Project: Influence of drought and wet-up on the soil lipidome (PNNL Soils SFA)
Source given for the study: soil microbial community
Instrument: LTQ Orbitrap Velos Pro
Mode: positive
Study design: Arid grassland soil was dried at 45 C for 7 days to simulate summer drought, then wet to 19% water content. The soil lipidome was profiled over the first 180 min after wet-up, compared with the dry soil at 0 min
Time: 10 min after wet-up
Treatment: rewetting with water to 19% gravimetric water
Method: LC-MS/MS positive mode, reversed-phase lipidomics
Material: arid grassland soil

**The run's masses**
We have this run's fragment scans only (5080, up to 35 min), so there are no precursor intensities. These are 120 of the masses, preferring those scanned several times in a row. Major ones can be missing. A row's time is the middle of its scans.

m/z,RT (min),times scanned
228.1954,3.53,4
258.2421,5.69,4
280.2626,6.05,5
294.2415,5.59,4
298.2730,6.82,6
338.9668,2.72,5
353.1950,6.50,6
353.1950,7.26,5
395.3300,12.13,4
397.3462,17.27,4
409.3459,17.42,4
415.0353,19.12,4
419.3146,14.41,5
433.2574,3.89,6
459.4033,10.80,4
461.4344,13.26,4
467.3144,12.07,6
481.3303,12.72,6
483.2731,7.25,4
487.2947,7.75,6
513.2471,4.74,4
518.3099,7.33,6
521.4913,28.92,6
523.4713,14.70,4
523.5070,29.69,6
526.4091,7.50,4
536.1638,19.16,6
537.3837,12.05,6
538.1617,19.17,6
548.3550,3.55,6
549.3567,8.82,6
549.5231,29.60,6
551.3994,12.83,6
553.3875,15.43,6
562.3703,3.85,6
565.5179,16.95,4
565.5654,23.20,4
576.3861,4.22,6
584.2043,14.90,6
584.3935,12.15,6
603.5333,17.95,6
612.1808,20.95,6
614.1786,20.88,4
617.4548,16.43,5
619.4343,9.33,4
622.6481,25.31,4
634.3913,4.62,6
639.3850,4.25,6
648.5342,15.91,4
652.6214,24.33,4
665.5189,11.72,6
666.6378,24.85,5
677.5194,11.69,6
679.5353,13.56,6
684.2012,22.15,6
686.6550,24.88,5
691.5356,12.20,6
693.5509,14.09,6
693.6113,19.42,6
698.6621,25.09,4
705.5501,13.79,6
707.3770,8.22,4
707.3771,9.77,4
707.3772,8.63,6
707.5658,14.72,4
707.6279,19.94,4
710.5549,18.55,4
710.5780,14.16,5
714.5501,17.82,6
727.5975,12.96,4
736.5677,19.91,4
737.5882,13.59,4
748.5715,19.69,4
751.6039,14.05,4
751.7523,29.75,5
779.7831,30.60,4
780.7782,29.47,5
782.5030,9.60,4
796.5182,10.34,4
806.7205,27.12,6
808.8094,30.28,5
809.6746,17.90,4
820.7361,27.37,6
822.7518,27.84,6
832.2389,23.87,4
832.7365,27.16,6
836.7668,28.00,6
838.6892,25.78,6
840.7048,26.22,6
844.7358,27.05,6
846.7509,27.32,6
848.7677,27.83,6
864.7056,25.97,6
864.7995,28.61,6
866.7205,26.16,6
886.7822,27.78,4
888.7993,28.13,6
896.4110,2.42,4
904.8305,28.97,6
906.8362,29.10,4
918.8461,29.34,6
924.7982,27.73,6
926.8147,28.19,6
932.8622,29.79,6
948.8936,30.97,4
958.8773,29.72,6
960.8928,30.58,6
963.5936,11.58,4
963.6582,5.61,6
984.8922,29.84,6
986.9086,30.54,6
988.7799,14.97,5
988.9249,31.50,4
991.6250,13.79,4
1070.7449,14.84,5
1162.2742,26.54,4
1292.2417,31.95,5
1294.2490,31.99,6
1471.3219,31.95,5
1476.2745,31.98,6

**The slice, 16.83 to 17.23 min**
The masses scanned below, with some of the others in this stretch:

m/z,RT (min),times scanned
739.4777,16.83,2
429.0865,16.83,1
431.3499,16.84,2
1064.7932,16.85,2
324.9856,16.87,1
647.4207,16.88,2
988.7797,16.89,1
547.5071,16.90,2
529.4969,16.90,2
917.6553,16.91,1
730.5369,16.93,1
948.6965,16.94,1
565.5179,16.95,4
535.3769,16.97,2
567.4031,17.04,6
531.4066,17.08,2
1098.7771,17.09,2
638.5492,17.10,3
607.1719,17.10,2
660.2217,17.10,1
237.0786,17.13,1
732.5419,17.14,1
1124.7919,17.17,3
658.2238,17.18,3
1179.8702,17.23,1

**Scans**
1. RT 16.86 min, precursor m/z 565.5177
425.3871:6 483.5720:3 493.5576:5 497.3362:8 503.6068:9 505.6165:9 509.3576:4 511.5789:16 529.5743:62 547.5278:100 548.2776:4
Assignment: The ion is C36H69O4+. This scan alone may not settle the call. Much of the strong signal is not assigned to this ion.

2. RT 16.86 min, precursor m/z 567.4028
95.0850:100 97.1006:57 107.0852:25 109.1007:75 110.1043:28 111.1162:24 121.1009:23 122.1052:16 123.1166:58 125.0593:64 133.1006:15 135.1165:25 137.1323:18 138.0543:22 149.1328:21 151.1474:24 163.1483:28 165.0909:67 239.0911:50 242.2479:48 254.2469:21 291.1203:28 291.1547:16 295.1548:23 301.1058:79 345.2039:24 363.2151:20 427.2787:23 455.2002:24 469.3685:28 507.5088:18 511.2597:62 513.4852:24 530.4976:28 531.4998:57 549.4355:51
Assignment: Tentatively Furoadhyperforin B, CCC(C)C(=O)C12C(=O)C3=C(OC(C(C)(C)O)C3)C(CC=C(C)C)(CC(CC=C(C)C)C1(C)CCC=C(C)C)C2=O or a related isomer (C36H54O5, [M+H]+). This scan alone may not settle the call.
Fragment ions:
95.0850: C7H11+
97.1006: C7H13+
107.0852: C8H11+
109.1007: C8H13+
111.1162: C8H15+
121.1009: C9H13+
123.1166: C9H15+
125.0593: C7H9O2+
133.1006: C10H13+
135.1165: C10H15+
137.1323: C10H17+
149.1328: C11H17+
151.1474: C11H19+
163.1483: C12H19+
165.0909: C10H13O2+
239.0911: C12H15O5+
301.1058: C17H17O5+
345.2039: C21H29O4+
363.2151: C21H31O5+

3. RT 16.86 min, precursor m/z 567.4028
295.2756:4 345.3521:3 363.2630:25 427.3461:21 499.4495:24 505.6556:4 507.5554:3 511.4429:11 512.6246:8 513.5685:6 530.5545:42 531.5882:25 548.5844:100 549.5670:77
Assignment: The ion is C36H55O5+. This scan alone may not settle the call. Much of the strong signal is not assigned to this ion.

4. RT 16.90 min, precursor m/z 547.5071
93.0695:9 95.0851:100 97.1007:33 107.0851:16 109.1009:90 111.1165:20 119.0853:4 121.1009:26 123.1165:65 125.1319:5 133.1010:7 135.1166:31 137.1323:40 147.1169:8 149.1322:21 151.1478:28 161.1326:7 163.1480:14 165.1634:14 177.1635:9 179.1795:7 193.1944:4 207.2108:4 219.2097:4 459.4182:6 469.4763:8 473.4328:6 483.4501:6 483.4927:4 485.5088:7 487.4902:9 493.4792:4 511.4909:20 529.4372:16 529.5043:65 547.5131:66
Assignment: Small ions: 165.1634 C12H21+, 163.1480 C12H19+, 161.1326 C12H17+, 151.1478 C11H19+, 149.1322 C11H17+, 147.1169 C11H15+, 137.1323 C10H17+, 135.1166 C10H15+, 133.1010 C10H13+, 125.1319 C9H17+, 123.1165 C9H15+, 121.1009 C9H13+, 111.1165 C8H15+, 109.1009 C8H13+, 107.0851 C8H11+, 97.1007 C7H13+, 95.0851 C7H11+, 93.0695 C7H9+.

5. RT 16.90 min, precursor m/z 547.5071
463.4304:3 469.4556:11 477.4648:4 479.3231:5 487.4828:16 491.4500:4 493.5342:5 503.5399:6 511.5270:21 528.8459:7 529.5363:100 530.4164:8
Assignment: Best ion formula, uncertain: C36H67O3+. This scan alone may not settle the call. Much of the strong signal is not assigned to this ion.

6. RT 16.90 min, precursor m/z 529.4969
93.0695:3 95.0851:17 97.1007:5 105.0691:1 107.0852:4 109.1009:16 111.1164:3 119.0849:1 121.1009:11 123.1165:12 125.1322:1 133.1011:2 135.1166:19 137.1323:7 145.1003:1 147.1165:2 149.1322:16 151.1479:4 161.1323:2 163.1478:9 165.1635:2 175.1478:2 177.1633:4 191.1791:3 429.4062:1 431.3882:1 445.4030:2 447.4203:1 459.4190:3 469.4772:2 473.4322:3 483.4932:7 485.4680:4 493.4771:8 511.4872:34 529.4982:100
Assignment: Best ion formula, uncertain: C36H65O2+.
Fragment ions:
93.0695: C7H9+
95.0851: C7H11+
97.1007: C7H13+
107.0852: C8H11+
109.1009: C8H13+
111.1164: C8H15+
121.1009: C9H13+
123.1165: C9H15+
133.1011: C10H13+
135.1166: C10H15+
137.1323: C10H17+
147.1165: C11H15+
149.1322: C11H17+
151.1479: C11H19+
161.1323: C12H17+
163.1478: C12H19+
165.1635: C12H21+
175.1478: C13H19+
177.1633: C13H21+
191.1791: C14H23+
445.4030: C30H53O2+ loss of C6H12
459.4190: C31H55O2+ loss of C5H10
469.4772: C34H61+ loss of C2H4O2
483.4932: C35H63+ loss of CH2O2
493.4771: C36H61+ loss of 2 H2O
511.4872: C36H63O+ loss of H2O
529.4982: precursor

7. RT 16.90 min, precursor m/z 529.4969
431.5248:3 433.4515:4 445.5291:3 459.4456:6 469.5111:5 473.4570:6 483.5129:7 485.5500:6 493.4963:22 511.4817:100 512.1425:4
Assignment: Best ion formula, uncertain: C36H65O2+. This scan alone may not settle the call.

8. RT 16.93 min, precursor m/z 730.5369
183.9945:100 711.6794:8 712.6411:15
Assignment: A weak lead: PC 32:2, C40H77NO8P, [M]+. This scan alone may not settle the call.

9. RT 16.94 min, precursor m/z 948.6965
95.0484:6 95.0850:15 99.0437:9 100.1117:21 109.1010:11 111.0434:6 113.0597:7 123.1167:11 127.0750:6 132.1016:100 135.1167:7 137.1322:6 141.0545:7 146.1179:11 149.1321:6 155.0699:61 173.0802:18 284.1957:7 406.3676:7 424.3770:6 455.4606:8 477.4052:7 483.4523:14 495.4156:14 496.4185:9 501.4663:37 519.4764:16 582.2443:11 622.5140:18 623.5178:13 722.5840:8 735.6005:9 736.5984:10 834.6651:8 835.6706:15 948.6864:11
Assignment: Small ions: 155.0699 C8H11O3+, 149.1321 C11H17+, 141.0545 C7H9O3+, 137.1322 C10H17+, 135.1167 C10H15+, 132.1016 C6H14NO2+, 127.0750 C7H11O2+, 123.1167 C9H15+, 113.0597 C6H9O2+, 109.1010 C8H13+, 100.1117 C6H14N+, 99.0437 C5H7O2+, 95.0850 C7H11+.

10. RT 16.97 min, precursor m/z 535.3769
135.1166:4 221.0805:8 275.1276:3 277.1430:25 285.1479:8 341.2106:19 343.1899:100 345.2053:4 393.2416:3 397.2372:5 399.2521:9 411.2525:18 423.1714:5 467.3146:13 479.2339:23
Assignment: Best ion formula, uncertain: C35H51O4+.
Fragment ions:
135.1166: C10H15+
221.0805: C12H13O4+
277.1430: C16H21O4+
285.1479: C18H21O3+
341.2106: C22H29O3+ loss of C13H22O
343.1899: C21H27O4+ loss of C14H24
397.2372: C25H33O4+ loss of C10H18
399.2521: C25H35O4+ loss of C10H16
411.2525: C26H35O4+ loss of C9H16
467.3146: C30H43O4+ loss of C5H8

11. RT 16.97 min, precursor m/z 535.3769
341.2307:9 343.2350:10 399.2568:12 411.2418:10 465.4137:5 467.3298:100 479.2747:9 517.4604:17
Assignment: Best ion formula, uncertain: C35H51O4+. This scan alone may not settle the call.
Fragment ions:
467.3298: C34H43O+

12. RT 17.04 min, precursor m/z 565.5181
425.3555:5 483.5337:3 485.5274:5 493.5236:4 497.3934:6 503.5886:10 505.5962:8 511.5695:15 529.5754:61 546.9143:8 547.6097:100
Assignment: The ion is C36H69O4+. This scan alone may not settle the call. Much of the strong signal is not assigned to this ion.

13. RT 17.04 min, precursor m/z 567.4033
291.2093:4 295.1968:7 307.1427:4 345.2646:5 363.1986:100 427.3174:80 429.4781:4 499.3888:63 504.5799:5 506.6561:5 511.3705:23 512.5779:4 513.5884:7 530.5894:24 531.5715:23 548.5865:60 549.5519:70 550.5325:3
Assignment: The ion is C36H55O5+. This scan alone may not settle the call. Much of the strong signal is not assigned to this ion.

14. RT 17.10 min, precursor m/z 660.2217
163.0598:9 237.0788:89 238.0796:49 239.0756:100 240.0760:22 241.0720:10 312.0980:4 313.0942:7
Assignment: Small ions: 163.0598 C6H11O5+.

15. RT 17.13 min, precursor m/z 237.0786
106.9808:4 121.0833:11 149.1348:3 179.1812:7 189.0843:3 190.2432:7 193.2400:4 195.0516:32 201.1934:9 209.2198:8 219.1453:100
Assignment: Best ion formula, uncertain: C12H14ClN2O+. This scan alone may not settle the call. Much of the strong signal is not assigned to this ion.

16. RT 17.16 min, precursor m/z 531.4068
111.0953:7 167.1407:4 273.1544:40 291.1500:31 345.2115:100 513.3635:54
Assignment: Best ion formula, uncertain: C30H59O5S+. This scan alone may not settle the call.

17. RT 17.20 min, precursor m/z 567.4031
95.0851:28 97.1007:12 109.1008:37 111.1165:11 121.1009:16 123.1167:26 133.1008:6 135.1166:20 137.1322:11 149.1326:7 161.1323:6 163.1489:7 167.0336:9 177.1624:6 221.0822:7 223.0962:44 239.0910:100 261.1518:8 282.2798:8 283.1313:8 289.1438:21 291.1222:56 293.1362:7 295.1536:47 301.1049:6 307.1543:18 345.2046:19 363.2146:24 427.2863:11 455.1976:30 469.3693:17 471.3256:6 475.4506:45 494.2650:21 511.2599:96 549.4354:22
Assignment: C36H55O5+; most likely C36H54O5 as [M+H]+. No structure assigned.
Fragment ions:
95.0851: C7H11+
97.1007: C7H13+
109.1008: C8H13+
111.1165: C8H15+
121.1009: C9H13+
123.1167: C9H15+
133.1008: C10H13+
135.1166: C10H15+
137.1322: C10H17+
149.1326: C11H17+
161.1323: C12H17+
167.0336: C8H7O4+
177.1624: C13H21+
223.0962: C12H15O4+
239.0910: C12H15O5+
283.1313: C18H19O3+
289.1438: C17H21O4+
291.1222: C16H19O5+
295.1536: C16H23O5+
307.1543: C17H23O5+
345.2046: C21H29O4+
363.2146: C21H31O5+
471.3256: C33H43O2+

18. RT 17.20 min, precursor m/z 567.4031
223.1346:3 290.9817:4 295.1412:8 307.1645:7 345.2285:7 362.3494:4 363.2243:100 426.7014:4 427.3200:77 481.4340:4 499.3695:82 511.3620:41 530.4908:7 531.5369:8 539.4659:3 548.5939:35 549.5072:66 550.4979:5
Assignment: The ion is C36H55O5+. This scan alone may not settle the call.

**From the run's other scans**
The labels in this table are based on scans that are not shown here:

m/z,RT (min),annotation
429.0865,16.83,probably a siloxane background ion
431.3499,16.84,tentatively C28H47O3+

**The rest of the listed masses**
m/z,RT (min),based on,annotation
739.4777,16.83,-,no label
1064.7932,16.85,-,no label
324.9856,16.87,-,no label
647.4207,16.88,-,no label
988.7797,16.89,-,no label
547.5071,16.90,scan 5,tentatively C36H67O3+ (the spectrum may be mixed)
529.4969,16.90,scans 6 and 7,tentatively C36H65O2+
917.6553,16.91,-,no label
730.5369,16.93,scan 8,"tentatively PC 32:2, C40H77NO8P [M]+"
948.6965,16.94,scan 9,no label
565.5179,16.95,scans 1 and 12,probably C36H69O4+ (the spectrum may be mixed)
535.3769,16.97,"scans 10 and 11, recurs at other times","tentatively C35H51O4+ (perhaps background, or a peak's tail)"
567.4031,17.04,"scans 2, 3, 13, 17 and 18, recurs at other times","tentatively Furoadhyperforin B or an isomer, C36H54O5 [M+H]+ (perhaps background, or a peak's tail)"
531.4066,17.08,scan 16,tentatively C30H59O5S+
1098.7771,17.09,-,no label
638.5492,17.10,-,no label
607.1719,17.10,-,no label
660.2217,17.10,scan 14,no label
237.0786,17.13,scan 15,tentatively C12H14ClN2O+ (the spectrum may be mixed)
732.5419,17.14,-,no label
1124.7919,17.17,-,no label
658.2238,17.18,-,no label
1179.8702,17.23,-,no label